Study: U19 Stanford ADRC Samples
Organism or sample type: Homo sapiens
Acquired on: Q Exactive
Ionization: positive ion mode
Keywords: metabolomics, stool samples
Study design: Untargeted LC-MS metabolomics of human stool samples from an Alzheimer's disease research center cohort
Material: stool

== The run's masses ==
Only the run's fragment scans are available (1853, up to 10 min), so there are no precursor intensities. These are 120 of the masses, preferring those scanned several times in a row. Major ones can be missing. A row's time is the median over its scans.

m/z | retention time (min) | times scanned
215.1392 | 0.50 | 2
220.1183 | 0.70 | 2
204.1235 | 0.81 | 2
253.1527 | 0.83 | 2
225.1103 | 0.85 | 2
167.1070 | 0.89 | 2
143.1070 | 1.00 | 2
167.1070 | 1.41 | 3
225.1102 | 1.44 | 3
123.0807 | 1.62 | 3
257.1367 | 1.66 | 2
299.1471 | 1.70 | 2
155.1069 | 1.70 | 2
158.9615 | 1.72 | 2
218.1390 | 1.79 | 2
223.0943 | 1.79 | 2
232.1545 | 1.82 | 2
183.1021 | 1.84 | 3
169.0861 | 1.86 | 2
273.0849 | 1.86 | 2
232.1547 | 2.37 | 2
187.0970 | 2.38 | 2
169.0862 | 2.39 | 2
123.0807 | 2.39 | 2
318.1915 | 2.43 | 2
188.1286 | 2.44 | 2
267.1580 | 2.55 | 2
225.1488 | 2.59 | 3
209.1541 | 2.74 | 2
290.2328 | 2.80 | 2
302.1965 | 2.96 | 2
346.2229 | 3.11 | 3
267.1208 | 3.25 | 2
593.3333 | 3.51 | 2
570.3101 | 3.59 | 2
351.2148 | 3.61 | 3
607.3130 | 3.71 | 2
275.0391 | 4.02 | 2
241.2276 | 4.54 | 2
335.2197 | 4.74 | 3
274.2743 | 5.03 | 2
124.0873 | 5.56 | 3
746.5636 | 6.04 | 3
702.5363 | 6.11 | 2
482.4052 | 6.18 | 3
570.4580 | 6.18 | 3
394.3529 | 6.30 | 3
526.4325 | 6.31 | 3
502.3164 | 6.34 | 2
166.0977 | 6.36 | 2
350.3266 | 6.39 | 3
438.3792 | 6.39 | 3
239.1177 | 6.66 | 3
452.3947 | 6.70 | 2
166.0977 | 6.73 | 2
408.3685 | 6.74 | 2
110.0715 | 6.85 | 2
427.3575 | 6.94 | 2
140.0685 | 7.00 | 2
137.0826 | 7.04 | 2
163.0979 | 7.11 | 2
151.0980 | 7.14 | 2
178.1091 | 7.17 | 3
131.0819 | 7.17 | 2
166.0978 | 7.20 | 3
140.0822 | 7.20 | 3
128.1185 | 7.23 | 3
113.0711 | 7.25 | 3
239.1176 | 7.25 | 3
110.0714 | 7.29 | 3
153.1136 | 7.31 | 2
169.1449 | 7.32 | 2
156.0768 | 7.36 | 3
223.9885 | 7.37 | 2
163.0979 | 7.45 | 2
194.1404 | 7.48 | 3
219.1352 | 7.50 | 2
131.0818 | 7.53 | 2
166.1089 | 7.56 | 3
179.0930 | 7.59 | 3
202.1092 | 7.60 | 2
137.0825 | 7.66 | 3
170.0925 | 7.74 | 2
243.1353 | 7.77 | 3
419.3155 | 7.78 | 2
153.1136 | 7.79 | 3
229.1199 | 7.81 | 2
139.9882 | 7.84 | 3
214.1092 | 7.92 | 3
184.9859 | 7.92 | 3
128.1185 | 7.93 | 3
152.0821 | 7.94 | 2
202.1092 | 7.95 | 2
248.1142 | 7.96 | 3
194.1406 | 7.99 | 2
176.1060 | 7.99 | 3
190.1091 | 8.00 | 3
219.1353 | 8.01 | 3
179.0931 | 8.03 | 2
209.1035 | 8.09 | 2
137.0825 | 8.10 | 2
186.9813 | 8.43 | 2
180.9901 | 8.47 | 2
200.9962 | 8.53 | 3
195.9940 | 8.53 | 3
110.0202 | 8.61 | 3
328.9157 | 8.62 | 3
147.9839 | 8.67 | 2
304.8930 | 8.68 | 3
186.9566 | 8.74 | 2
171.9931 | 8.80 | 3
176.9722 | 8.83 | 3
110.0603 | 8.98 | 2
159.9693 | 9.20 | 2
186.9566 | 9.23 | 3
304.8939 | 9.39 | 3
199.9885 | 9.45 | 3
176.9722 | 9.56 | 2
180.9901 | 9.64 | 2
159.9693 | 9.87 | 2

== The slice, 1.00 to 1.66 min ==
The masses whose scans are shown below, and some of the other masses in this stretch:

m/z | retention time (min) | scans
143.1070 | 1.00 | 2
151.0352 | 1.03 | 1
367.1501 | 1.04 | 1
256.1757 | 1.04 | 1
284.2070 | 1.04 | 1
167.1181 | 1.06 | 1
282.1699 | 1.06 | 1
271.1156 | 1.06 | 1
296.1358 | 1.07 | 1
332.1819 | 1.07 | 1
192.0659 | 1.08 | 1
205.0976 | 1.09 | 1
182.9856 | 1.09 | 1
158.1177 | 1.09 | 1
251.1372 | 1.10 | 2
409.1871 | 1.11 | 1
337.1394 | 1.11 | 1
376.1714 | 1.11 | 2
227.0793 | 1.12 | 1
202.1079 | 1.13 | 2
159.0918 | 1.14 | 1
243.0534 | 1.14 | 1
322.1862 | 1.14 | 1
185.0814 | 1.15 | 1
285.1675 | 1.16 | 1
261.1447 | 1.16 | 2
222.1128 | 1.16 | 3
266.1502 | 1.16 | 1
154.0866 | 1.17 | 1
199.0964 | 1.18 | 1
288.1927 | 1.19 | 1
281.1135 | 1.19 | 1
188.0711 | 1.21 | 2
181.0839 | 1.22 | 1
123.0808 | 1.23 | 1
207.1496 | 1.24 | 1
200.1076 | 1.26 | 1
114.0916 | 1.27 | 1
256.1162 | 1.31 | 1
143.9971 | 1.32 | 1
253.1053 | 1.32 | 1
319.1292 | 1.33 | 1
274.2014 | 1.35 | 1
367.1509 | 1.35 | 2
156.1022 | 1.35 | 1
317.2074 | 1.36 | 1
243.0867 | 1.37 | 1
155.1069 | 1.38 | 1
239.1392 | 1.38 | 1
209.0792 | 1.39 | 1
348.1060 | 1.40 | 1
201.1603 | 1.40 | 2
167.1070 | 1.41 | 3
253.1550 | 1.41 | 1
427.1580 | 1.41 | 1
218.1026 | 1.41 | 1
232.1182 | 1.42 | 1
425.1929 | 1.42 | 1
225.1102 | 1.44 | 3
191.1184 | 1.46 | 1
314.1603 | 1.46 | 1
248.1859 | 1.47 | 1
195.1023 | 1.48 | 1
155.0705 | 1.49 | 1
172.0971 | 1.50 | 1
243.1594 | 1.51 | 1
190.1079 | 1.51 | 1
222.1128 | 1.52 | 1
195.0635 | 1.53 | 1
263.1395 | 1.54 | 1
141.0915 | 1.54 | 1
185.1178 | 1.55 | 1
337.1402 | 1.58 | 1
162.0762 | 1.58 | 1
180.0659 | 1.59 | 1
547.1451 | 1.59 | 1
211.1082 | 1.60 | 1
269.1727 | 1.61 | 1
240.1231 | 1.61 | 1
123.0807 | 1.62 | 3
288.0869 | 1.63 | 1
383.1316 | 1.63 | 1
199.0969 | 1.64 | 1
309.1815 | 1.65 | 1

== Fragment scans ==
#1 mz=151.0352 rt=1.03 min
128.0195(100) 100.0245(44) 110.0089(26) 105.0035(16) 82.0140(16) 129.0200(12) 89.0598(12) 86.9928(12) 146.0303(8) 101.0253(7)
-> Likely magnesium adduct ion: MgC5H7N2O2+.

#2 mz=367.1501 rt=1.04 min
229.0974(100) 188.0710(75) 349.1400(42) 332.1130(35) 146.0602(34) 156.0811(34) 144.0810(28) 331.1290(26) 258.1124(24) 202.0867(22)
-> Likely 1-beta-D-Glucopyranosyl-L-tryptophan, NC(Cc1cn(C2OC(CO)C(O)C(O)C2O)c2ccccc12)C(=O)O or a close isomer (C17H22N2O7, [M+H]+).
Fragment ions: 144.0810 C10H10N+ | 146.0602 C9H8NO+ | 156.0811 C11H10N+ | 188.0710 C11H10NO2+ | 202.0867 C12H12NO2+ | 229.0974 C13H13N2O2+ | 258.1124 C15H16NO3+ | 331.1290 C17H19N2O5+ | 332.1130 C17H18NO6+ | 349.1400 C17H21N2O6+

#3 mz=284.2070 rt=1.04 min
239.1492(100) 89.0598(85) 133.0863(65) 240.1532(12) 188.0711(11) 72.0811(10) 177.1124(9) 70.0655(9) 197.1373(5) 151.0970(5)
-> Tentatively 3,6,9,12,15-Pentaoxaheptadecan-1-ol, CCOCCOCCOCCOCCOCCO (C12H26O6, [M+NH4]+). Likely class: Organooxygen compounds.
Ranked candidates for C12H26O6 [M+NH4]+: 3,6,9,12,15-Pentaoxaheptadecan-1-ol, CCOCCOCCOCCOCCOCCO (52%) | other (48%)
Fragment ions: 89.0598 C4H9O2+ | 133.0863 C6H13O3+ | 151.0970 C6H15O4+ | 239.1492 C10H23O6+

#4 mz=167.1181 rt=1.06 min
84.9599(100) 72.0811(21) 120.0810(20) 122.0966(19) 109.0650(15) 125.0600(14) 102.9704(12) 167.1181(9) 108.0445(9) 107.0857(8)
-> Tentative composition C9H15N2O+. Much of the strong signal is not assigned to this ion.

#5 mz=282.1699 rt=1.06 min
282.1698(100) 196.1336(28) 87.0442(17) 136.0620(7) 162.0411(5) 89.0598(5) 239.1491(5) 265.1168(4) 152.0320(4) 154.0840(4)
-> Tentative composition C15H24NO4+.
Fragment ions: 87.0442 C4H7O2+ | 196.1336 C11H18NO2+ | 282.1698 C15H24NO4+ precursor

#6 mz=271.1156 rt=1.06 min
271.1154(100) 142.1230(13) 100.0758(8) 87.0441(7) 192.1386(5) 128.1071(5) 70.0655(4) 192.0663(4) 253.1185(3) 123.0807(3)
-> Fragments with one fitting formula: 128.1071 C7H14NO+, 100.0758 C5H10NO+, 87.0441 C4H7O2+, 70.0655 C4H8N+. Possible markers: 70.0655 (proline immonium). Formula: undetermined. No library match.

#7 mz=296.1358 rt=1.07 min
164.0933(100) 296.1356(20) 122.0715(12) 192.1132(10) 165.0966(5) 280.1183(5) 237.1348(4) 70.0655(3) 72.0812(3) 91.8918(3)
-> Tentative composition C12H18N5O4+.
Ranked candidates for C12H17N5O4 [M+H]+: N6,N6-Dimethyladenosine, CN(C)c1ncnc2c1ncn2C1OC(CO)C(O)C1O (14%) | other (86%)
Fragment ions: 122.0715 C6H8N3+ | 164.0933 C7H10N5+ | 192.1132 C10H14N3O+ | 296.1356 C12H18N5O4+ precursor

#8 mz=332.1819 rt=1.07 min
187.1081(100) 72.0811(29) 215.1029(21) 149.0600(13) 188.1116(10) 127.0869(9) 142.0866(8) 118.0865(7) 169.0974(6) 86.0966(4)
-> Tentatively Asp-Val-Val, CC(C)C(NC(=O)C(NC(=O)C(N)CC(=O)O)C(C)C)C(=O)O or a related isomer (C14H25N3O6, [M+H]+). Likely class: Polypeptides.
Fragment ions: 72.0811 C4H10N+ | 86.0966 C5H12N+ | 118.0865 C5H12NO2+ | 127.0869 C6H11N2O+ | 142.0866 C7H12NO2+ | 149.0600 C9H9O2+ | 169.0974 C8H13N2O2+ | 187.1081 C8H15N2O3+ | 215.1029 C9H15N2O4+

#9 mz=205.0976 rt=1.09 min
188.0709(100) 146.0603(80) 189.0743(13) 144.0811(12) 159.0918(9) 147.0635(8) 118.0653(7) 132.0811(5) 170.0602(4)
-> Putatively Tryptophan (C11H12N2O2, [M+H]+): NC(Cc1c[nH]c2ccccc12)C(=O)O The isomer O=C(O)CNCc1c[nH]c2ccccc12 fits about as well. (Organoheterocyclic compounds > Indoles and derivatives).
Fragment ions: 118.0653 C8H8N+ | 132.0811 C9H10N+ | 144.0811 C10H10N+ | 146.0603 C9H8NO+ | 159.0918 C10H11N2+ | 170.0602 C11H8NO+ | 188.0709 C11H10NO2+

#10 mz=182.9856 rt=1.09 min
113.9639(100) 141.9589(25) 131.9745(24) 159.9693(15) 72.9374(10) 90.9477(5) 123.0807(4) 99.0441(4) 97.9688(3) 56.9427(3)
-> Reads as inorganic or metal-containing ion.

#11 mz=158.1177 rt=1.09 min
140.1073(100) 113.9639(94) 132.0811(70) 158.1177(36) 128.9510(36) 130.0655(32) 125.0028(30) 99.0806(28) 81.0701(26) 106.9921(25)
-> Composition C8H16NO2+; not identified further. Much of the strong signal is not assigned to this ion.

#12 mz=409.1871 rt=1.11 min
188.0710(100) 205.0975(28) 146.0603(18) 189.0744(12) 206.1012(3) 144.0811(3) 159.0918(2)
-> Appears at about the same time as scan 9, and the two masses fit one molecule, C11H12N2O2, as [M+H]+ there and [2M+H]+ here. So this ion is probably C22H25N4O4+.
Fragment ions: 146.0603 C9H8NO+ | 188.0710 C11H10NO2+ | 205.0975 C11H13N2O2+

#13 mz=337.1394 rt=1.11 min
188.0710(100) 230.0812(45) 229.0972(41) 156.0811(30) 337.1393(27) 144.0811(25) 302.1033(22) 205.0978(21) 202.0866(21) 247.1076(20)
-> Likely formula C16H20N2O6 ([M+H]+, ion C16H21N2O6+).
Ranked candidates for C16H20N2O6 [M+H]+: NC(Cc1cn(C2OC(CO)C(O)C2O)c2ccccc12)C(=O)O (in silico) (5%) | NC(Cc1c(C2OCC(O)C(O)C2O)[nH]c2ccccc12)C(=O)O (4%) | NC(Cc1c(C2OC(CO)C(O)C2O)[nH]c2ccccc12)C(=O)O (in silico) (3%) | NC(Cc1cn(C2OCC(O)C(O)C2O)c2ccccc12)C(=O)O (3%) | other (85%)
Fragment ions: 144.0811 C10H10N+ | 156.0811 C11H10N+ | 188.0710 C11H10NO2+ | 202.0866 C12H12NO2+ | 205.0978 C11H13N2O2+ | 229.0972 C13H13N2O2+ | 230.0812 C13H12NO3+ | 247.1076 C13H15N2O3+ | 302.1033 C16H16NO5+ | 337.1393 C16H21N2O6+ precursor

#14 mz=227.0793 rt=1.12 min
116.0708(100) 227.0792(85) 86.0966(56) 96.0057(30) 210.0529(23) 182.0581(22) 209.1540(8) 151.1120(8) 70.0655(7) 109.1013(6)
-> Comes out with scan 9, and the two masses fit one molecule, C11H12N2O2, as [M+H]+ there and [M+Na]+ here. Tentatively Tryptophan, NC(Cc1c[nH]c2ccccc12)C(=O)O or a related isomer (C11H12N2O2, [M+Na]+).
Ranked candidates for C11H12N2O2 [M+Na]+: Tryptophan, NC(Cc1c[nH]c2ccccc12)C(=O)O (50%) | other (50%)
Fragment ions: 70.0655 C4H8N+ | 96.0057 C2H3NNaO2+ | 116.0708 C5H10NO2+ | 182.0581 C10H9NNaO+ | 210.0529 C11H9NNaO2+ | 227.0792 C11H12N2NaO2+ precursor

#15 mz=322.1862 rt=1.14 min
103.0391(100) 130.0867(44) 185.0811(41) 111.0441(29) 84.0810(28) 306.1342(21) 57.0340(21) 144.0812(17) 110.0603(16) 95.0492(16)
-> Fragments with one fitting formula: 130.0867 C6H12NO2+, 111.0441 C6H7O2+, 110.0603 C6H8NO+, 103.0391 C4H7O3+, 95.0492 C6H7O+, 84.0810 C5H10N+, 57.0340 C3H5O+. Possible markers: 84.0810 (lysine or pipecolate immonium). Tentative formulas, best first: C14H28NO7+ 0.39. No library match.

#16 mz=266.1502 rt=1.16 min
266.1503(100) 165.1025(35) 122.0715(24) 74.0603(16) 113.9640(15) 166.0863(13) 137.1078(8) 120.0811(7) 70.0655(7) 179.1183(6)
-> Likely formula C13H19N3O3 ([M+H]+, ion C13H20N3O3+).
Fragment ions: 70.0655 C4H8N+ | 74.0603 C3H8NO+ | 120.0811 C8H10N+ | 122.0715 C6H8N3+ | 137.1078 C8H13N2+ | 165.1025 C9H13N2O+ | 166.0863 C9H12NO2+ | 179.1183 C10H15N2O+ | 266.1503 C13H20N3O3+ precursor

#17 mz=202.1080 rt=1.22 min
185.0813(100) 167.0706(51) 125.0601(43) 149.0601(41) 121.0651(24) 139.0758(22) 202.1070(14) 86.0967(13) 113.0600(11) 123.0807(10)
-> Composition C9H16NO4+; not identified further.
Fragment ions: 113.0600 C6H9O2+ | 121.0651 C8H9O+ | 123.0807 C8H11O+ | 125.0601 C7H9O2+ | 139.0758 C8H11O2+ | 149.0601 C9H9O2+ | 167.0706 C9H11O3+ | 185.0813 C9H13O4+ | 202.1070 C9H16NO4+ precursor

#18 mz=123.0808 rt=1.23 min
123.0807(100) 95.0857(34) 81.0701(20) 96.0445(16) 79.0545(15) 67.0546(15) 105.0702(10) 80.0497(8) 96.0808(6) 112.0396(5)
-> Composition C8H11O+; not identified further.
Fragment ions: 67.0546 C5H7+ | 79.0545 C6H7+ | 81.0701 C6H9+ | 95.0857 C7H11+ | 105.0702 C8H9+ | 123.0807 C8H11O+ precursor

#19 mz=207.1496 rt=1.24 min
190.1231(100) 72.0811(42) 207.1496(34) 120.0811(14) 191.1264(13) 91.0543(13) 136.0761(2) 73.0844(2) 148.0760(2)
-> Likely formula C12H18N2O ([M+H]+, ion C12H19N2O+). Likely class: Benzene and substituted derivatives.
Ranked candidates for C12H18N2O [M+H]+: N-(4-aminobutyl)-2-phenylacetamide, NCCCCNC(=O)Cc1ccccc1 (in silico) (22%) | other (78%)
Fragment ions: 72.0811 C4H10N+ | 91.0543 C7H7+ | 120.0811 C8H10N+ | 190.1231 C12H16NO+ | 207.1496 C12H19N2O+ precursor

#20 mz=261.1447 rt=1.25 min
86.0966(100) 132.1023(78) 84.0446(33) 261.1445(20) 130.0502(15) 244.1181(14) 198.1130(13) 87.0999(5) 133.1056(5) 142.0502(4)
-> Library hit: gamma-Glutamylleucine; C11H20N2O5; [M+H]+; CC(C)CC(NC(=O)CCC(N)C(=O)O)C(=O)O. A positional isomer or stereoisomer could give the same spectrum. Belongs to Carboxylic acids and derivatives.
Fragment ions: 84.0446 C4H6NO+ | 86.0966 C5H12N+ | 130.0502 C5H8NO3+ | 132.1023 C6H14NO2+ | 142.0502 C6H8NO3+ | 198.1130 C10H16NO3+ | 244.1181 C11H18NO5+ | 261.1445 C11H21N2O5+ precursor

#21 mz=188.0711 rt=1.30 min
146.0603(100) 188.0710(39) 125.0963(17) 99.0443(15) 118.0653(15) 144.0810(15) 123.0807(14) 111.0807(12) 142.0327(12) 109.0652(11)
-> Composition C11H10NO2+; not identified further. Possibly formed in the source.
Fragment ions: 99.0443 C5H7O2+ | 118.0653 C8H8N+ | 144.0810 C10H10N+ | 146.0603 C9H8NO+ | 188.0710 C11H10NO2+ precursor

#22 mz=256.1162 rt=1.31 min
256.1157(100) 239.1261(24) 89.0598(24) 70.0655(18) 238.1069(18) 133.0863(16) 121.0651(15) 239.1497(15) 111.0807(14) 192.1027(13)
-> Composition C10H19NNaO5+; not identified further. Another ion of the same compound would help confirm this.
Fragment ions: 70.0655 C4H8N+ | 89.0598 C4H9O2+ | 111.0807 C7H11O+ | 121.0651 C8H9O+ | 133.0863 C6H13O3+ | 256.1157 C10H19NNaO5+ precursor

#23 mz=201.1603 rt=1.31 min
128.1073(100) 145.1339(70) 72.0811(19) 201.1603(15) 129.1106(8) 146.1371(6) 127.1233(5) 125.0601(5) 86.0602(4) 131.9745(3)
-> Tentatively N-[4-(propanoylamino)butyl]propanamide, CCC(=O)NCCCCNC(=O)CC (C10H20N2O2, [M+H]+). Likely class: Carboxylic acids and derivatives.
Ranked candidates for C10H20N2O2 [M+H]+: N-[4-(propanoylamino)butyl]propanamide, CCC(=O)NCCCCNC(=O)CC (62%) | other (38%)
Fragment ions: 72.0811 C4H10N+ | 127.1233 C7H15N2+ | 128.1073 C7H14NO+ | 145.1339 C7H17N2O+ | 201.1603 C10H21N2O2+ precursor

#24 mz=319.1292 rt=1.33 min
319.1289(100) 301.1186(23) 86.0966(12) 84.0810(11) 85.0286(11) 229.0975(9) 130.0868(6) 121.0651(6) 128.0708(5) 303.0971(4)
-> Tentative composition C16H19N2O5+.
Fragment ions: 84.0810 C5H10N+ | 85.0286 C4H5O2+ | 86.0966 C5H12N+ | 121.0651 C8H9O+ | 128.0708 C6H10NO2+ | 130.0868 C6H12NO2+ | 229.0975 C13H13N2O2+ | 301.1186 C16H17N2O4+ | 303.0971 C15H15N2O5+ | 319.1289 C16H19N2O5+ precursor

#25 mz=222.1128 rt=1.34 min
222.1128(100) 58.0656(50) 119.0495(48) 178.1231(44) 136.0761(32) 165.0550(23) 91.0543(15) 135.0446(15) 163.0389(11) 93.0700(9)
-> Composition C12H16NO3+; not identified further.
Fragment ions: 58.0656 C3H8N+ | 91.0543 C7H7+ | 93.0700 C7H9+ | 119.0495 C8H7O+ | 135.0446 C8H7O2+ | 136.0761 C8H10NO+ | 163.0389 C9H7O3+ | 165.0550 C9H9O3+ | 178.1231 C11H16NO+ | 222.1128 C12H16NO3+ precursor

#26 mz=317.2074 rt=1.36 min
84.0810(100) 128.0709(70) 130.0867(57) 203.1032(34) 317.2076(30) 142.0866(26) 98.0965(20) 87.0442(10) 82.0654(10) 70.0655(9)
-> Likely formula C15H28N2O5 ([M+H]+, ion C15H29N2O5+). Likely class: Carboxylic acids and derivatives.
Fragment ions: 70.0655 C4H8N+ | 82.0654 C5H8N+ | 84.0810 C5H10N+ | 87.0442 C4H7O2+ | 98.0965 C6H12N+ | 128.0709 C6H10NO2+ | 130.0867 C6H12NO2+ | 142.0866 C7H12NO2+ | 203.1032 C8H15N2O4+ | 317.2076 C15H29N2O5+ precursor

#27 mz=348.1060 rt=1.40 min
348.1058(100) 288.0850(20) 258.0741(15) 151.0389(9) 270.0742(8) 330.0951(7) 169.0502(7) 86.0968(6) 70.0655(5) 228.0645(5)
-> Composition C15H19NNaO7+; not identified further. Another ion of the same compound would help confirm this.
Fragment ions: 70.0655 C4H8N+ | 86.0968 C5H12N+ | 151.0389 C8H7O3+ | 169.0502 C8H9O4+ | 228.0645 C11H11NNaO3+ | 258.0741 C12H13NNaO4+ | 270.0742 C13H13NNaO4+ | 288.0850 C13H15NNaO5+ | 330.0951 C15H17NNaO6+ | 348.1058 C15H19NNaO7+ precursor

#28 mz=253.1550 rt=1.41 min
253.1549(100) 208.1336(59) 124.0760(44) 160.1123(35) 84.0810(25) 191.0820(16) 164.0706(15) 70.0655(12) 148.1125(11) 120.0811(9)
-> Tentative composition C13H21N2O3+.
Fragment ions: 70.0655 C4H8N+ | 84.0810 C5H10N+ | 120.0811 C8H10N+ | 124.0760 C7H10NO+ | 148.1125 C10H14N+ | 160.1123 C11H14N+ | 164.0706 C9H10NO2+ | 191.0820 C10H11N2O2+ | 208.1336 C12H18NO2+ | 253.1549 C13H21N2O3+ precursor

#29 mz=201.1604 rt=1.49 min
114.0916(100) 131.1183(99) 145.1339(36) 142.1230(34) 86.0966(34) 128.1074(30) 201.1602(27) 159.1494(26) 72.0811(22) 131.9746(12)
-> Likely formula C10H20N2O2 ([M+H]+, ion C10H21N2O2+).
Fragment ions: 72.0811 C4H10N+ | 86.0966 C5H12N+ | 114.0916 C6H12NO+ | 128.1074 C7H14NO+ | 131.1183 C6H15N2O+ | 142.1230 C8H16NO+ | 145.1339 C7H17N2O+ | 159.1494 C8H19N2O+ | 201.1602 C10H21N2O2+ precursor

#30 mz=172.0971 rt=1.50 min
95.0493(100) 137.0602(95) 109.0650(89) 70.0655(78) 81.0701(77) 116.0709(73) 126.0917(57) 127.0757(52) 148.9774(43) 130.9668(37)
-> Composition C8H14NO3+; not identified further.
Fragment ions: 81.0701 C6H9+ | 95.0493 C6H7O+ | 109.0650 C7H9O+ | 127.0757 C7H11O2+ | 137.0602 C8H9O2+

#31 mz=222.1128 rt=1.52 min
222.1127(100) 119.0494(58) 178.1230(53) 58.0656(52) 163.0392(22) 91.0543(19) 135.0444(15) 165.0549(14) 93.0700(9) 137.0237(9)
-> Composition C12H16NO3+; not identified further.
Fragment ions: 58.0656 C3H8N+ | 91.0543 C7H7+ | 93.0700 C7H9+ | 119.0494 C8H7O+ | 135.0444 C8H7O2+ | 137.0237 C7H5O3+ | 163.0392 C9H7O3+ | 165.0549 C9H9O3+ | 178.1230 C11H16NO+ | 222.1127 C12H16NO3+ precursor

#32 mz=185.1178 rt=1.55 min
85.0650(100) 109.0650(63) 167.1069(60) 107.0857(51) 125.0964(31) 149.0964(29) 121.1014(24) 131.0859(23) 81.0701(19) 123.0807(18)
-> Likely formula C10H16O3 ([M+H]+, ion C10H17O3+).
Ranked candidates for C10H16O3 [M+H]+: 3-isopropenyl-6-oxoheptanoic acid, C=C(C)C(CCC(C)=O)CC(=O)O (14%) | other (86%)
Fragment ions: 81.0701 C6H9+ | 85.0650 C5H9O+ | 107.0857 C8H11+ | 109.0650 C7H9O+ | 121.1014 C9H13+ | 123.0807 C8H11O+ | 125.0964 C8H13O+ | 131.0859 C10H11+ | 149.0964 C10H13O+ | 167.1069 C10H15O2+

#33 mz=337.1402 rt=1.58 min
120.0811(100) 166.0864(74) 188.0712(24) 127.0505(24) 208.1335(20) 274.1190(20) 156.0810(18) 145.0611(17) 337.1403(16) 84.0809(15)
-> Fragments with one fitting formula: 156.0810 C11H10N+, 145.0611 C5H9N2O3+, 127.0505 C5H7N2O2+, 120.0811 C8H10N+, 84.0809 C5H10N+. Possible markers: 120.0811 (phenylalanine immonium). Tentative formulas, best first: C16H21N2O6+ 0.28. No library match.

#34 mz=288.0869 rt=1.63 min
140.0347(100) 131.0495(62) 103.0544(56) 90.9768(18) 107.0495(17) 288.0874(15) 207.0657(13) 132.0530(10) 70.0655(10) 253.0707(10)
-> Likely formula C15H13NO5 ([M+H]+, ion C15H14NO5+).
Ranked candidates for C15H13NO5 [M+H]+: O=C(OC(Cc1ccccc1)C(=O)O)c1cccnc1O (in silico) (17%) | O=C(O)c1ccc(=O)n(C(Cc2ccccc2)C(=O)O)c1 (10%) | other (73%)
Fragment ions: 70.0655 C4H8N+ | 103.0544 C8H7+ | 107.0495 C7H7O+ | 131.0495 C9H7O+ | 140.0347 C6H6NO3+ | 207.0657 C11H11O4+ | 288.0874 C15H14NO5+ precursor

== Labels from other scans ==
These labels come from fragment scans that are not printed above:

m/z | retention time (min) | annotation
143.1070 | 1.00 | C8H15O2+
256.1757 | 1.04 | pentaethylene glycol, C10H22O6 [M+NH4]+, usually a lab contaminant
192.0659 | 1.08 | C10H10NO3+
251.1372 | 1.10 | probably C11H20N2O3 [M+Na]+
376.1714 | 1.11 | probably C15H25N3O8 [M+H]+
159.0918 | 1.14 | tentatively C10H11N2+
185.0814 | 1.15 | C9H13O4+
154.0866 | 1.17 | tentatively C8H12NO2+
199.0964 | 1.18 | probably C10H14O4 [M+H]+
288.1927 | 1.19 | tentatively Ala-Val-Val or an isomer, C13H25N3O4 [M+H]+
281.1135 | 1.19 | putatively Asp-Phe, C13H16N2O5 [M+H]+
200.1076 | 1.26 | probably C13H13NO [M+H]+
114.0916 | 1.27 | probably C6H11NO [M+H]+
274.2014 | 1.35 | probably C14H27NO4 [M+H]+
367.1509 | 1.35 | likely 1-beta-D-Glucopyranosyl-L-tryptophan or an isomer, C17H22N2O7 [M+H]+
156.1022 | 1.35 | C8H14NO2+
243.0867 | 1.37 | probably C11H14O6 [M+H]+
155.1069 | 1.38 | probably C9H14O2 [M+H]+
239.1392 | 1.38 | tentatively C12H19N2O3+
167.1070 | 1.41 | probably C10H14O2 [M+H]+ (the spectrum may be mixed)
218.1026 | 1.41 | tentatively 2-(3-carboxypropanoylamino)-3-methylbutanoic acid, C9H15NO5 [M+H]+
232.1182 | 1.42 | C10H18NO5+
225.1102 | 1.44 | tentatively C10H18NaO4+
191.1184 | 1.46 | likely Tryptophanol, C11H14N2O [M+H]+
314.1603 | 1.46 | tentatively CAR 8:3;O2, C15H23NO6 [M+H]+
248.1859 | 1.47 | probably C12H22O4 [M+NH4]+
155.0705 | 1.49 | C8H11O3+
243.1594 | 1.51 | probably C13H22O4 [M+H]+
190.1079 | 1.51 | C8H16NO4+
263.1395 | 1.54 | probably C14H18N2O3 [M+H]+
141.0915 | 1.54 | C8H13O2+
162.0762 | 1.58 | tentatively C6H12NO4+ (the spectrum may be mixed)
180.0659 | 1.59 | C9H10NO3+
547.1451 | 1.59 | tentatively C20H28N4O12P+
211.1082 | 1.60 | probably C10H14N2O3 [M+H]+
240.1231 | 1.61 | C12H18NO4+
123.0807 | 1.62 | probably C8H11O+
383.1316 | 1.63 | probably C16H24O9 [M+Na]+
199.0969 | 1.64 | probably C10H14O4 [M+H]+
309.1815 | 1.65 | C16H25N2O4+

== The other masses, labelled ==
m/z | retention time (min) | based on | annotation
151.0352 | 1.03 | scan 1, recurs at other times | probably a magnesium adduct ion (perhaps background, or a peak's tail)
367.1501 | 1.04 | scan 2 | likely 1-beta-D-Glucopyranosyl-L-tryptophan or an isomer, C17H22N2O7 [M+H]+
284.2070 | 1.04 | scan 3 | tentatively 3,6,9,12,15-Pentaoxaheptadecan-1-ol, C12H26O6 [M+NH4]+, usually a lab contaminant
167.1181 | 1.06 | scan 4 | tentatively C9H15N2O+ (the spectrum may be mixed)
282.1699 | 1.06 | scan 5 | tentatively C15H24NO4+
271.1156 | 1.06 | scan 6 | unlabelled
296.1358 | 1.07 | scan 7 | tentatively C12H18N5O4+
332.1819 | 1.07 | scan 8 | tentatively Asp-Val-Val or an isomer, C14H25N3O6 [M+H]+
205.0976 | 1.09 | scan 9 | putatively Tryptophan or an isomer, C11H12N2O2 [M+H]+
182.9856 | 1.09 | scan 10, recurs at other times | probably an inorganic or metal-containing ion (perhaps background, or a peak's tail)
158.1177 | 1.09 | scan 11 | probably C8H16NO2+ (the spectrum may be mixed)
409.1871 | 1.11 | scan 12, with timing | probably [2M+H]+ of the molecule that gives 205.0976 (putatively Tryptophan or an isomer)
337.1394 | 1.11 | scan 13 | probably C16H20N2O6 [M+H]+
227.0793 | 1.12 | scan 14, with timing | probably [M+Na]+ of the molecule that gives 205.0976 (putatively Tryptophan or an isomer)
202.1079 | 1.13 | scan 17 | C9H16NO4+
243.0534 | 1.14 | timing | probably [M+K]+ of the molecule that gives 205.0976 (putatively Tryptophan or an isomer)
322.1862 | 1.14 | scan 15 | unlabelled
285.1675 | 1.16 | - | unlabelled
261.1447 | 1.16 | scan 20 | putatively gamma-Glutamylleucine or an isomer, C11H20N2O5 [M+H]+
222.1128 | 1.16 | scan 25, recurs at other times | C12H16NO3+ (perhaps background, or a peak's tail)
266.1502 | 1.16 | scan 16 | probably C13H19N3O3 [M+H]+
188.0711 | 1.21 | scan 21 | C11H10NO2+
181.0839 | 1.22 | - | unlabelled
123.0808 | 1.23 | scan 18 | C8H11O+
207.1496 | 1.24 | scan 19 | probably C12H18N2O [M+H]+
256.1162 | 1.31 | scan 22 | probably C10H19NNaO5+
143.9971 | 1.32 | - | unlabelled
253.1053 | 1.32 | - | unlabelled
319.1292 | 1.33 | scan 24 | tentatively C16H19N2O5+
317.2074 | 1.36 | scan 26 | probably C15H28N2O5 [M+H]+
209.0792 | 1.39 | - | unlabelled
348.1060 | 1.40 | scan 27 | probably C15H19NNaO7+
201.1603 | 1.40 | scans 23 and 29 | tentatively N-[4-(propanoylamino)butyl]propanamide, C10H20N2O2 [M+H]+
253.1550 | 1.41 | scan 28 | tentatively C13H21N2O3+
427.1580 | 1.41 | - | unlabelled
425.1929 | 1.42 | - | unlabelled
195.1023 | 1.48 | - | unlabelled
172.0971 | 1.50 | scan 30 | C8H14NO3+
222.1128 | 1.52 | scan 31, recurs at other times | C12H16NO3+ (perhaps background, or a peak's tail)
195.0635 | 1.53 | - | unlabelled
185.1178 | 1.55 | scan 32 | probably C10H16O3 [M+H]+
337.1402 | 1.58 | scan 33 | unlabelled
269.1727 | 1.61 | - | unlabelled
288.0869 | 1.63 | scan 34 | probably C15H13NO5 [M+H]+

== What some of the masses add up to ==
- At 1.09 min, 4 masses probably come from one molecule, putatively Tryptophan or an isomer (C11H12N2O2): 205.0976 [M+H]+, 227.0793 [M+Na]+, 243.0534 [M+K]+ and 409.1871 [2M+H]+.